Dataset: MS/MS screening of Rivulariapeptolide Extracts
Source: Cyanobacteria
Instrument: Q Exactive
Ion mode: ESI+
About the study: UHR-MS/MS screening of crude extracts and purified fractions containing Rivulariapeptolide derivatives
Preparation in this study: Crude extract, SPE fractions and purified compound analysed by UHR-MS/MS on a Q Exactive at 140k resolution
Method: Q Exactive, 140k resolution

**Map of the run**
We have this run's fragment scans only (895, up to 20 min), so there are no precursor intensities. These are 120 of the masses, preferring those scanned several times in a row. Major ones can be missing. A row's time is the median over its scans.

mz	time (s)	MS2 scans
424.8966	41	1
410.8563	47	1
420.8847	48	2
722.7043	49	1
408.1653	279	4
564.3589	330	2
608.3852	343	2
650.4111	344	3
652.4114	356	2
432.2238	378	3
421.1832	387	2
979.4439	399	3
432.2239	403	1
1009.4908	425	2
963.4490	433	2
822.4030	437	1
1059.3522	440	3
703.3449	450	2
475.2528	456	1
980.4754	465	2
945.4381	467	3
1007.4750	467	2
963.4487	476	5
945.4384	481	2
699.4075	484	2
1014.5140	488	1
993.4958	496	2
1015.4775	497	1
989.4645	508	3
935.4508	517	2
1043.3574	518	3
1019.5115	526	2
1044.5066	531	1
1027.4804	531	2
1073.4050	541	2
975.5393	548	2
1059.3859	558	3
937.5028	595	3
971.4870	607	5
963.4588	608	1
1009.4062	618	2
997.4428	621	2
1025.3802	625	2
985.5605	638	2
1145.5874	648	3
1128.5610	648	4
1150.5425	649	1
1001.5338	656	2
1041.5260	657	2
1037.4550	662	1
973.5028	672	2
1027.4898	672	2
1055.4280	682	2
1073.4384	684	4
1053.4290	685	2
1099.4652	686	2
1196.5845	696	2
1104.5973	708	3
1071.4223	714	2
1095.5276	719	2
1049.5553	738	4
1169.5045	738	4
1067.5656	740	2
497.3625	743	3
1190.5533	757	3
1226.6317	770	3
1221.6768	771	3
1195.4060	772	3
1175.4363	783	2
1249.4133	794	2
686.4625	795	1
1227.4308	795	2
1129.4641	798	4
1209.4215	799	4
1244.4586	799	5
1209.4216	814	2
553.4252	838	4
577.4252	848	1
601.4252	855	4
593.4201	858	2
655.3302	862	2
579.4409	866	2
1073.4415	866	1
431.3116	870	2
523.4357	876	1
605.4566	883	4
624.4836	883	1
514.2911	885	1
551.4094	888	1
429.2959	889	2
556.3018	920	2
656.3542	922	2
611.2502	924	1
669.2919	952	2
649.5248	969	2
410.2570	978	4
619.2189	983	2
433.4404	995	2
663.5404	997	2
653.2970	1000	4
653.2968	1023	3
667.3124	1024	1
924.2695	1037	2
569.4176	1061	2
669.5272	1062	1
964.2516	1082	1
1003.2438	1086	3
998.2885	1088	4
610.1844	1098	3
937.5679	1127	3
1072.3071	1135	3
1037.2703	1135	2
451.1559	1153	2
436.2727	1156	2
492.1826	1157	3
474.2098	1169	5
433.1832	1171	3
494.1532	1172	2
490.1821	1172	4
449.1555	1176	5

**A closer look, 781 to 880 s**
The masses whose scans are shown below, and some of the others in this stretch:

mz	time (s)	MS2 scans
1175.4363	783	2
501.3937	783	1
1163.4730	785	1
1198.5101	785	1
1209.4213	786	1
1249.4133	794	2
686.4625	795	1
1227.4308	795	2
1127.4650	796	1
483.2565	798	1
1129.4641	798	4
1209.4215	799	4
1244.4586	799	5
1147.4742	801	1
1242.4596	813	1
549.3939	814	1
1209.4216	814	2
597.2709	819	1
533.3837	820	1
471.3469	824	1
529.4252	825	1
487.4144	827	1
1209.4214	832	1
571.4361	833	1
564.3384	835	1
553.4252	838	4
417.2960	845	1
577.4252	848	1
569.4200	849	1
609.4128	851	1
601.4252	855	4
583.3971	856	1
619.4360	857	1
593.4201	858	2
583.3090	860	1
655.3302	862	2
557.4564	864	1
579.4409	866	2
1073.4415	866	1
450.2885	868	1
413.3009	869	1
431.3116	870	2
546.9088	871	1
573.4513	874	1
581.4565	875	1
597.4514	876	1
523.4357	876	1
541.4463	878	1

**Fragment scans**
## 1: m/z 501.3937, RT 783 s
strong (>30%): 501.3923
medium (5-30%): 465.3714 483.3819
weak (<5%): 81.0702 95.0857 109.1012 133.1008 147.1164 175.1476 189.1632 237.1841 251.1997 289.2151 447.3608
Composition C32H53O4+; not identified further.

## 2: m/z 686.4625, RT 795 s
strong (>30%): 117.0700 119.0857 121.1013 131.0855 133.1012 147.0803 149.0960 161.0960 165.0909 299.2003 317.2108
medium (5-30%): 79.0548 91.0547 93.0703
Best ion formula, uncertain: C40H64NO8+. Estimated probability 0.61.
Peaks: 317.2108 C20H29O3+; 299.2003 C20H27O2+; 165.0909 C10H13O2+; 161.0960 C11H13O+; 149.0960 C10H13O+; 147.0803 C10H11O+; 133.1012 C10H13+; 131.0855 C10H11+; 121.1013 C9H13+; 119.0857 C9H11+; 117.0700 C9H9+; 93.0703 C7H9+; 91.0547 C7H7+; 79.0548 C6H7+

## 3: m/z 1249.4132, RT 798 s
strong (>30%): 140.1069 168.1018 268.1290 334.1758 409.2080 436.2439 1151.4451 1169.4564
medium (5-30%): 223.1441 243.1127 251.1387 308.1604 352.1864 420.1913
Mass differences fit SO3 to 1169.4564. Low-mass fragments fit 140.1069 C8H14NO+. No confident formula. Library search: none.

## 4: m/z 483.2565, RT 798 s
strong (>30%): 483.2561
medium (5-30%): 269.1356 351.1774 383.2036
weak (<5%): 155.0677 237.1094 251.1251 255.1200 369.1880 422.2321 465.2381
Formula candidates: C23H40NaO9+ 0.52. Top candidate: [M+Na]+ of C23H40O9. If C23H40NaO9+: fragment formulas: 383.2036 C18H32NaO7+, 369.1880 C17H30NaO7+, 351.1774 C17H28NaO6+, 269.1356 C12H22NaO5+, 255.1200 C11H20NaO5+, 251.1251 C12H20NaO4+, 237.1094 C11H18NaO4+, 155.0677 C6H12NaO3+. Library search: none.

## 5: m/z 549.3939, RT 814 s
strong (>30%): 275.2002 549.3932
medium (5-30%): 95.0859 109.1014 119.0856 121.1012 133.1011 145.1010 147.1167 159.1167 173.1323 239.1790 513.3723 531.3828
Best ion formula, uncertain: C36H53O4+. Estimated probability 0.87.
Peaks: 549.3932 C36H53O4+ precursor; 531.3828 C36H51O3+ loss of H2O; 513.3723 C36H49O2+ loss of 2 H2O; 275.2002 C18H27O2+; 239.1790 C18H23+; 173.1323 C13H17+; 159.1167 C12H15+; 147.1167 C11H15+; 145.1010 C11H13+; 133.1011 C10H13+; 121.1012 C9H13+; 119.0856 C9H11+; 109.1014 C8H13+; 95.0859 C7H11+

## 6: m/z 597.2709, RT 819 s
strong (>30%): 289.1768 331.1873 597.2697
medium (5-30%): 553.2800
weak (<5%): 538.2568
Formula candidates: C34H37N4O6+ 0.28. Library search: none.

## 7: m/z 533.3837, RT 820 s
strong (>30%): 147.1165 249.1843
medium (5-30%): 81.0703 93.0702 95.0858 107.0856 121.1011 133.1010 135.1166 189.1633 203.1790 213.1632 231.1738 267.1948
Best ion formula, uncertain: C32H53O6+. Estimated probability 0.87.
Peaks: 267.1948 C16H27O3+; 249.1843 C16H25O2+; 231.1738 C16H23O+; 213.1632 C16H21+; 203.1790 C15H23+; 189.1633 C14H21+; 147.1165 C11H15+; 135.1166 C10H15+; 133.1010 C10H13+; 121.1011 C9H13+; 107.0856 C8H11+; 95.0858 C7H11+; 93.0702 C7H9+; 81.0703 C6H9+

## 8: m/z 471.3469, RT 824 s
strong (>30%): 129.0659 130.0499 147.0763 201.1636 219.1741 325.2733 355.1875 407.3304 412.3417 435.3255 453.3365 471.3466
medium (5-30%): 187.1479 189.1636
Composition C30H47O4+; not identified further. Estimated probability 1.00.
Peaks: 471.3466 C30H47O4+ precursor; 453.3365 C30H45O3+ loss of H2O; 435.3255 C30H43O2+ loss of 2 H2O; 407.3304 C29H43O+ loss of CH2O2 + H2O; 325.2733 C20H37O3+; 219.1741 C15H23O+; 201.1636 C15H21+; 189.1636 C14H21+; 187.1479 C14H19+

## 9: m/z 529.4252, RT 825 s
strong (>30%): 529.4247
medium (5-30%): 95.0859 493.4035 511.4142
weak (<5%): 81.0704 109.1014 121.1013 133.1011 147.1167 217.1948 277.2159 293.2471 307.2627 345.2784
Composition C34H57O4+; not identified further. Estimated probability 0.93.
Peaks: 529.4247 C34H57O4+ precursor; 511.4142 C34H55O3+ loss of H2O; 493.4035 C34H53O2+ loss of 2 H2O; 345.2784 C23H37O2+; 307.2627 C20H35O2+; 293.2471 C19H33O2+; 277.2159 C18H29O2+; 217.1948 C16H25+; 147.1167 C11H15+; 133.1011 C10H13+; 121.1013 C9H13+; 109.1014 C8H13+; 95.0859 C7H11+; 81.0704 C6H9+

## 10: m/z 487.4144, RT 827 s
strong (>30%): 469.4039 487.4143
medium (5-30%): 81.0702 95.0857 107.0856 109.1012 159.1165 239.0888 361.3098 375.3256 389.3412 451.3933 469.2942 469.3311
Tentatively the lipid FA 32:5;O (C32H54O3, [M+H]+). Estimated probability 0.50.
Peaks: 487.4143 C32H55O3+ precursor; 469.4039 C32H53O2+ loss of H2O; 451.3933 C32H51O+ loss of 2 H2O; 389.3412 C26H45O2+ loss of C6H10O; 375.3256 C25H43O2+; 361.3098 C24H41O2+; 159.1165 C12H15+; 109.1012 C8H13+; 107.0856 C8H11+; 95.0857 C7H11+; 81.0702 C6H9+

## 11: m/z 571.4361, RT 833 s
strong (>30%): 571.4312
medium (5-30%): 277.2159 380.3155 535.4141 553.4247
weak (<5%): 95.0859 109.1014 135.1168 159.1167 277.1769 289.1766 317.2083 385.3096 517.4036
Best ion formula, uncertain: C36H59O5+. Estimated probability 0.86.
Peaks: 571.4312 C36H59O5+ precursor; 553.4247 C36H57O4+ loss of H2O; 535.4141 C36H55O3+ loss of 2 H2O; 517.4036 C36H53O2+ loss of 3 H2O; 385.3096 C26H41O2+; 277.2159 C18H29O2+; 159.1167 C12H15+; 135.1168 C10H15+; 109.1014 C8H13+; 95.0859 C7H11+

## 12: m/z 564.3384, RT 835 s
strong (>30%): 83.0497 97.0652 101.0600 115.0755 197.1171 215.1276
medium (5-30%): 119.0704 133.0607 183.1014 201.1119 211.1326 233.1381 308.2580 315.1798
C27H50NO11+; most likely C27H46O11 as [M+NH4]+. No structure assigned. Estimated probability 0.94. Likely class: Carboxylic acids and derivatives.
Peaks: 315.1798 C16H27O6+; 308.2580 C19H34NO2+; 233.1381 C11H21O5+; 215.1276 C11H19O4+; 211.1326 C12H19O3+; 201.1119 C10H17O4+; 197.1171 C11H17O3+; 183.1014 C10H15O3+; 119.0704 C5H11O3+; 115.0755 C6H11O2+; 101.0600 C5H9O2+; 97.0652 C6H9O+; 83.0497 C5H7O+

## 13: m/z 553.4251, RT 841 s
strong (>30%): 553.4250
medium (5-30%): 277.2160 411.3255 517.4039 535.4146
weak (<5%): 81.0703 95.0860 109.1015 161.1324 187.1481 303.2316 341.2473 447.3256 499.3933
Composition C36H57O4+; not identified further. Estimated probability 0.99.
Peaks: 553.4250 C36H57O4+ precursor; 535.4146 C36H55O3+ loss of H2O; 517.4039 C36H53O2+ loss of 2 H2O; 499.3933 C36H51O+ loss of 3 H2O; 411.3255 C28H43O2+; 341.2473 C23H33O2+; 303.2316 C20H31O2+; 277.2160 C18H29O2+; 187.1481 C14H19+; 161.1324 C12H17+; 109.1015 C8H13+; 95.0860 C7H11+; 81.0703 C6H9+

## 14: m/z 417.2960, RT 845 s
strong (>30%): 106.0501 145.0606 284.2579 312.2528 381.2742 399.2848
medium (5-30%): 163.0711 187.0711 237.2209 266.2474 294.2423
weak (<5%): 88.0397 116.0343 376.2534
C21H41N2O6+; most likely C21H40N2O6 as [M+H]+. No structure assigned. Estimated probability 0.96. Likely class: Carboxylic acids and derivatives.
Possible structures for C21H40N2O6 [M+H]+ (probability): 0.15 CCCCCCCCCCCCCC(O)CC(=O)NCC(=O)NC(CO)C(=O)O (in silico); 0.06 CC(C)CCCCCCCCCCC(O)CC(=O)NCC(=O)NC(CO)C(=O)O (in silico); 0.79 not listed
Peaks: 399.2848 C21H39N2O5+ loss of H2O; 381.2742 C21H37N2O4+ loss of 2 H2O; 312.2528 C18H34NO3+; 294.2423 C18H32NO2+; 284.2579 C17H34NO2+; 266.2474 C17H32NO+; 237.2209 C16H29O+; 187.0711 C7H11N2O4+; 163.0711 C5H11N2O4+; 145.0606 C5H9N2O3+; 106.0501 C3H8NO3+

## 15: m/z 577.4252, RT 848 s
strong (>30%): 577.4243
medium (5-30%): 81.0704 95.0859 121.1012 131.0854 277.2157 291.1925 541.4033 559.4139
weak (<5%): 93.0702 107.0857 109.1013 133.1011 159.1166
Best ion formula, uncertain: C38H57O4+. Estimated probability 0.79.
Peaks: 577.4243 C38H57O4+ precursor; 559.4139 C38H55O3+ loss of H2O; 541.4033 C38H53O2+ loss of 2 H2O; 277.2157 C18H29O2+; 159.1166 C12H15+; 133.1011 C10H13+; 131.0854 C10H11+; 121.1012 C9H13+; 109.1013 C8H13+; 107.0857 C8H11+; 95.0859 C7H11+; 93.0702 C7H9+; 81.0704 C6H9+

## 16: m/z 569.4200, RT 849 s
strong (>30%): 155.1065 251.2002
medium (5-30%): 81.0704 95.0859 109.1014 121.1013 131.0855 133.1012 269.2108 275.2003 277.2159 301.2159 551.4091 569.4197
Best ion formula, uncertain: C36H57O5+. Estimated probability 0.56.
Peaks: 569.4197 C36H57O5+ precursor; 551.4091 C36H55O4+ loss of H2O; 301.2159 C20H29O2+; 277.2159 C18H29O2+; 275.2003 C18H27O2+; 269.2108 C16H29O3+; 251.2002 C16H27O2+; 155.1065 C9H15O2+; 133.1012 C10H13+; 131.0855 C10H11+; 121.1013 C9H13+; 109.1014 C8H13+; 95.0859 C7H11+; 81.0704 C6H9+

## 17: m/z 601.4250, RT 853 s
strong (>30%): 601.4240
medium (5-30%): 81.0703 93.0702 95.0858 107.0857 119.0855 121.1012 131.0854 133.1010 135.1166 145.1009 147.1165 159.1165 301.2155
Composition C40H57O4+; not identified further. Estimated probability 0.96.
Peaks: 601.4240 C40H57O4+ precursor; 301.2155 C20H29O2+; 159.1165 C12H15+; 147.1165 C11H15+; 145.1009 C11H13+; 135.1166 C10H15+; 133.1010 C10H13+; 131.0854 C10H11+; 121.1012 C9H13+; 119.0855 C9H11+; 107.0857 C8H11+; 95.0858 C7H11+; 93.0702 C7H9+; 81.0703 C6H9+

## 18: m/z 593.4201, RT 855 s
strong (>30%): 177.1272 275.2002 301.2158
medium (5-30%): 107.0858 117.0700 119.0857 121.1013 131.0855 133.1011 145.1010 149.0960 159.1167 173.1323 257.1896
Formula candidates: C38H57O5+ 0.88. If C38H57O5+: fragments: 301.2158 C20H29O2+, 275.2002 C18H27O2+, 257.1896 C18H25O+, 177.1272 C12H17O+, 173.1323 C13H17+, 159.1167 C12H15+, 149.0960 C10H13O+, 145.1010 C11H13+, 133.1011 C10H13+, 131.0855 C10H11+, 121.1013 C9H13+, 119.0857 C9H11+, 117.0700 C9H9+, 107.0858 C8H11+. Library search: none. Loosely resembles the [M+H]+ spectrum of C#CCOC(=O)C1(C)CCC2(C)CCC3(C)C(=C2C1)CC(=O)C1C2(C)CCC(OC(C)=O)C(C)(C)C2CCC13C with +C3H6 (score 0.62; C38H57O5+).

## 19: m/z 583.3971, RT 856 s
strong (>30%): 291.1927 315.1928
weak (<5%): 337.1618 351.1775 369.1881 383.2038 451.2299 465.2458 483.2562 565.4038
Formula candidates: C34H56NaO6+ 0.18. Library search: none.

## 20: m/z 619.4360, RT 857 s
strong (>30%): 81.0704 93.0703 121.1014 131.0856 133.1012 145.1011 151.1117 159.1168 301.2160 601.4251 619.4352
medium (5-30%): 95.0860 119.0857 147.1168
Best ion formula, uncertain: C40H59O5+. Estimated probability 0.84.
Peaks: 619.4352 C40H59O5+ precursor; 601.4251 C40H57O4+ loss of H2O; 301.2160 C20H29O2+; 159.1168 C12H15+; 151.1117 C10H15O+; 147.1168 C11H15+; 145.1011 C11H13+; 133.1012 C10H13+; 131.0856 C10H11+; 121.1014 C9H13+; 119.0857 C9H11+; 95.0860 C7H11+; 93.0703 C7H9+; 81.0704 C6H9+

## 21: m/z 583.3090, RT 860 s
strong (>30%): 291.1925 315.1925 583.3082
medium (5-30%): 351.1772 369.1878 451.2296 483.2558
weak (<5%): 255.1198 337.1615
No confident formula. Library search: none.

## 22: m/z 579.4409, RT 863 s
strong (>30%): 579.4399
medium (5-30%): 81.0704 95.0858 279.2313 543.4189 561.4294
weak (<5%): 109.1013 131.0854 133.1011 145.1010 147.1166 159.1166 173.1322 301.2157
Composition C38H59O4+; not identified further. Estimated probability 0.97.
Peaks: 579.4399 C38H59O4+ precursor; 561.4294 C38H57O3+ loss of H2O; 543.4189 C38H55O2+ loss of 2 H2O; 301.2157 C20H29O2+; 279.2313 C18H31O2+; 173.1322 C13H17+; 159.1166 C12H15+; 147.1166 C11H15+; 145.1010 C11H13+; 133.1011 C10H13+; 131.0854 C10H11+; 109.1013 C8H13+; 95.0858 C7H11+; 81.0704 C6H9+

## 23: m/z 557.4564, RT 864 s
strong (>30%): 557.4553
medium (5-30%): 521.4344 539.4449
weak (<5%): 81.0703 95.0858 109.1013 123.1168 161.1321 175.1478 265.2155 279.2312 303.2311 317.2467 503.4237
Composition C36H61O4+; not identified further. Estimated probability 0.94.
Peaks: 557.4553 C36H61O4+ precursor; 539.4449 C36H59O3+ loss of H2O; 521.4344 C36H57O2+ loss of 2 H2O; 503.4237 C36H55O+ loss of 3 H2O; 317.2467 C21H33O2+; 303.2311 C20H31O2+; 279.2312 C18H31O2+; 265.2155 C17H29O2+; 175.1478 C13H19+; 161.1321 C12H17+; 123.1168 C9H15+; 109.1013 C8H13+; 95.0858 C7H11+; 81.0703 C6H9+

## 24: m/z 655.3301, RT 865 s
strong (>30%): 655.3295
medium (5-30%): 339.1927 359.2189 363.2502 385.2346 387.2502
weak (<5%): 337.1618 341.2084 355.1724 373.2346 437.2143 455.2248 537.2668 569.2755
C31H52NaO13+; most likely C31H52O13 as [M+Na]+. No structure assigned. Estimated probability 0.76.
Peaks: 655.3295 C31H52NaO13+ precursor; 537.2668 C26H42NaO10+; 455.2248 C21H36NaO9+; 437.2143 C21H34NaO8+; 387.2502 C22H36NaO4+; 385.2346 C22H34NaO4+; 373.2346 C21H34NaO4+; 363.2502 C20H36NaO4+; 359.2189 C20H32NaO4+; 355.1724 C16H28NaO7+; 341.2084 C20H30NaO3+; 339.1927 C20H28NaO3+; 337.1618 C16H26NaO6+

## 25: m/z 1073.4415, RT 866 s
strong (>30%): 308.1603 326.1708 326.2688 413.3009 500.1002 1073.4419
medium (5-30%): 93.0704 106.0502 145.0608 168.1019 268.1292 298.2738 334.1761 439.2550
Low-mass fragments fit 145.0608 C5H9N2O3+, 106.0502 C3H8NO3+, 93.0704 C7H9+. No confident formula. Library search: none.

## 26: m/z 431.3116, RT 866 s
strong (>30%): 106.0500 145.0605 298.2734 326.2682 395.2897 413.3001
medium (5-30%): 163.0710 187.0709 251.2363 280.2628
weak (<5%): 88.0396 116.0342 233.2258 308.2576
C22H43N2O6+; most likely C22H42N2O6 as [M+H]+. No structure assigned. Estimated probability 0.98. Likely class: Carboxylic acids and derivatives.
Peaks: 413.3001 C22H41N2O5+ loss of H2O; 395.2897 C22H39N2O4+ loss of 2 H2O; 326.2682 C19H36NO3+; 308.2576 C19H34NO2+; 298.2734 C18H36NO2+; 280.2628 C18H34NO+; 251.2363 C17H31O+; 187.0709 C7H11N2O4+; 163.0710 C5H11N2O4+; 145.0605 C5H9N2O3+; 116.0342 C4H6NO3+; 106.0500 C3H8NO3+

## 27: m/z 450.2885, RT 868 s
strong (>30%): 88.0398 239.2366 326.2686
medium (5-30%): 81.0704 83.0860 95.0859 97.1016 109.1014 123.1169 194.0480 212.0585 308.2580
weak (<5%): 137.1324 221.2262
Best ion formula, uncertain: C22H44NO6S+. Estimated probability 0.72.
Peaks: 326.2686 C19H36NO3+; 308.2580 C19H34NO2+; 239.2366 C16H31O+; 221.2262 C16H29+; 212.0585 C6H14NO5S+; 194.0480 C6H12NO4S+; 137.1324 C10H17+; 123.1169 C9H15+; 109.1014 C8H13+; 97.1016 C7H13+; 95.0859 C7H11+; 88.0398 C3H6NO2+; 83.0860 C6H11+; 81.0704 C6H9+

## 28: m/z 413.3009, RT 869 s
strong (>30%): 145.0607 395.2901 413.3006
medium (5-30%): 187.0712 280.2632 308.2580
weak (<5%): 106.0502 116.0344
Elutes with scan 26, and the two masses fit one molecule, C22H42N2O6, as [M+H]+ there and [M+H-H2O]+ here. The ion is then C22H41N2O5+.
Peaks: 413.3006 C22H41N2O5+ precursor; 395.2901 C22H39N2O4+ loss of H2O; 308.2580 C19H34NO2+; 280.2632 C18H34NO+; 187.0712 C7H11N2O4+; 145.0607 C5H9N2O3+; 116.0344 C4H6NO3+; 106.0502 C3H8NO3+

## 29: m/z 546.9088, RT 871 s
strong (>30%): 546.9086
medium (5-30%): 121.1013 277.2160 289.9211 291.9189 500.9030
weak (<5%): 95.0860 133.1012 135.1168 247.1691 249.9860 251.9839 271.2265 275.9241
Mass differences fit CH2O2 to 500.9030. Low-mass fragments fit 135.1168 C10H15+, 133.1012 C10H13+, 121.1013 C9H13+, 95.0860 C7H11+. No confident formula. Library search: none.

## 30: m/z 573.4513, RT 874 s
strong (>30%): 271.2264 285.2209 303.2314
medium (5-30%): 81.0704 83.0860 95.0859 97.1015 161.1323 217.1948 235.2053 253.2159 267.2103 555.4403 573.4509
Composition C36H61O5+; not identified further. Estimated probability 0.91.
Peaks: 573.4509 C36H61O5+ precursor; 555.4403 C36H59O4+ loss of H2O; 303.2314 C20H31O2+; 285.2209 C20H29O+; 271.2264 C16H31O3+; 267.2103 C20H27+; 253.2159 C16H29O2+; 235.2053 C16H27O+; 217.1948 C16H25+; 161.1323 C12H17+; 97.1015 C7H13+; 95.0859 C7H11+; 83.0860 C6H11+; 81.0704 C6H9+

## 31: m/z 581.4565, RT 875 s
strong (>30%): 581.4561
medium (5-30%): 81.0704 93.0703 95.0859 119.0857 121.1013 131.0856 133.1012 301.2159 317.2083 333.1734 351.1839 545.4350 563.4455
Best ion formula, uncertain: C38H61O4+. Estimated probability 0.63.
Peaks: 581.4561 C38H61O4+ precursor; 563.4455 C38H59O3+ loss of H2O; 545.4350 C38H57O2+ loss of 2 H2O; 301.2159 C20H29O2+; 133.1012 C10H13+; 131.0856 C10H11+; 121.1013 C9H13+; 119.0857 C9H11+; 95.0859 C7H11+; 93.0703 C7H9+; 81.0704 C6H9+

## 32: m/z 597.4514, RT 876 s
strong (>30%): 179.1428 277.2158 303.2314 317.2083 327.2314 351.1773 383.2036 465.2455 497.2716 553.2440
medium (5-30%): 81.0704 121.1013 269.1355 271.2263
Best ion formula, uncertain: C38H61O5+. Estimated probability 0.58.
Peaks: 327.2314 C22H31O2+; 303.2314 C20H31O2+; 277.2158 C18H29O2+; 271.2263 C16H31O3+; 179.1428 C12H19O+; 121.1013 C9H13+; 81.0704 C6H9+

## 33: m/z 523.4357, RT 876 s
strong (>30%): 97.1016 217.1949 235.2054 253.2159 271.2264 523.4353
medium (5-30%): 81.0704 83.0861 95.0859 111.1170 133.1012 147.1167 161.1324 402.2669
Composition C32H59O5+; not identified further. Estimated probability 0.93.
Peaks: 523.4353 C32H59O5+ precursor; 271.2264 C16H31O3+; 253.2159 C16H29O2+; 235.2054 C16H27O+; 217.1949 C16H25+; 161.1324 C12H17+; 147.1167 C11H15+; 133.1012 C10H13+; 111.1170 C8H15+; 97.1016 C7H13+; 95.0859 C7H11+; 83.0861 C6H11+; 81.0704 C6H9+

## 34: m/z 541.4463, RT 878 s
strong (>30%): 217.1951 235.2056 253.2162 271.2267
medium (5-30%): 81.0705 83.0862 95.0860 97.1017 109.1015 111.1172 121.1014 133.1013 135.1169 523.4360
Composition C32H61O6+; not identified further. Estimated probability 0.94.
Peaks: 523.4360 C32H59O5+ loss of H2O; 271.2267 C16H31O3+; 253.2162 C16H29O2+; 235.2056 C16H27O+; 217.1951 C16H25+; 135.1169 C10H15+; 133.1013 C10H13+; 121.1014 C9H13+; 111.1172 C8H15+; 109.1015 C8H13+; 97.1017 C7H13+; 95.0860 C7H11+; 83.0862 C6H11+; 81.0705 C6H9+

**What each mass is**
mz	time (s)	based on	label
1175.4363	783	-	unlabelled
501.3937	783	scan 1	probably C32H53O4+
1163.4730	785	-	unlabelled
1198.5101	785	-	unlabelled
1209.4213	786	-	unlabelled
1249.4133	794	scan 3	unlabelled
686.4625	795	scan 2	tentatively C40H64NO8+
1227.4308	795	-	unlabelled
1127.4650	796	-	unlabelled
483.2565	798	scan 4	unlabelled
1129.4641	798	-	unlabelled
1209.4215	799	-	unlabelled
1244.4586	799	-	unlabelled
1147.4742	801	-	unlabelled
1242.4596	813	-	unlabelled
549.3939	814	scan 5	tentatively C36H53O4+
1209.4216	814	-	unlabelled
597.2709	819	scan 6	unlabelled
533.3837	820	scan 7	tentatively C32H53O6+
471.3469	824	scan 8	C30H47O4+
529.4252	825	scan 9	C34H57O4+
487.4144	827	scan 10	tentatively FA 32:5;O, C32H54O3 [M+H]+
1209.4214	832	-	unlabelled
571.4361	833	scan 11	tentatively C36H59O5+
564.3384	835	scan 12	probably C27H46O11 [M+NH4]+
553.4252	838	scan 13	C36H57O4+
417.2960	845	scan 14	probably C21H40N2O6 [M+H]+
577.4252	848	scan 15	tentatively C38H57O4+
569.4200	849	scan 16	tentatively C36H57O5+
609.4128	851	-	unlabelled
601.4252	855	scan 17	C40H57O4+
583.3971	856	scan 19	unlabelled
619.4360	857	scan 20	tentatively C40H59O5+
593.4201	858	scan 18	unlabelled
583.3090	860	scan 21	unlabelled
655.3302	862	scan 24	probably C31H52O13 [M+Na]+
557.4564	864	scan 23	C36H61O4+
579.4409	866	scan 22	C38H59O4+
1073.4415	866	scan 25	unlabelled
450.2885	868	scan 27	tentatively C22H44NO6S+
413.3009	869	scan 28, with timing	probably [M+H-H2O]+ of the molecule that gives 431.3116 (C22H42N2O6)
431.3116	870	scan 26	probably C22H42N2O6 [M+H]+
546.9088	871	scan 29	unlabelled
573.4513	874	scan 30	C36H61O5+
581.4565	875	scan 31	tentatively C38H61O4+
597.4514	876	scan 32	tentatively C38H61O5+
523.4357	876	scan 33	C32H59O5+
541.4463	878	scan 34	C32H61O6+

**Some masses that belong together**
- At 870 s, 2 masses probably come from one molecule, C22H42N2O6: 431.3116 [M+H]+ and 413.3009 [M+H-H2O]+.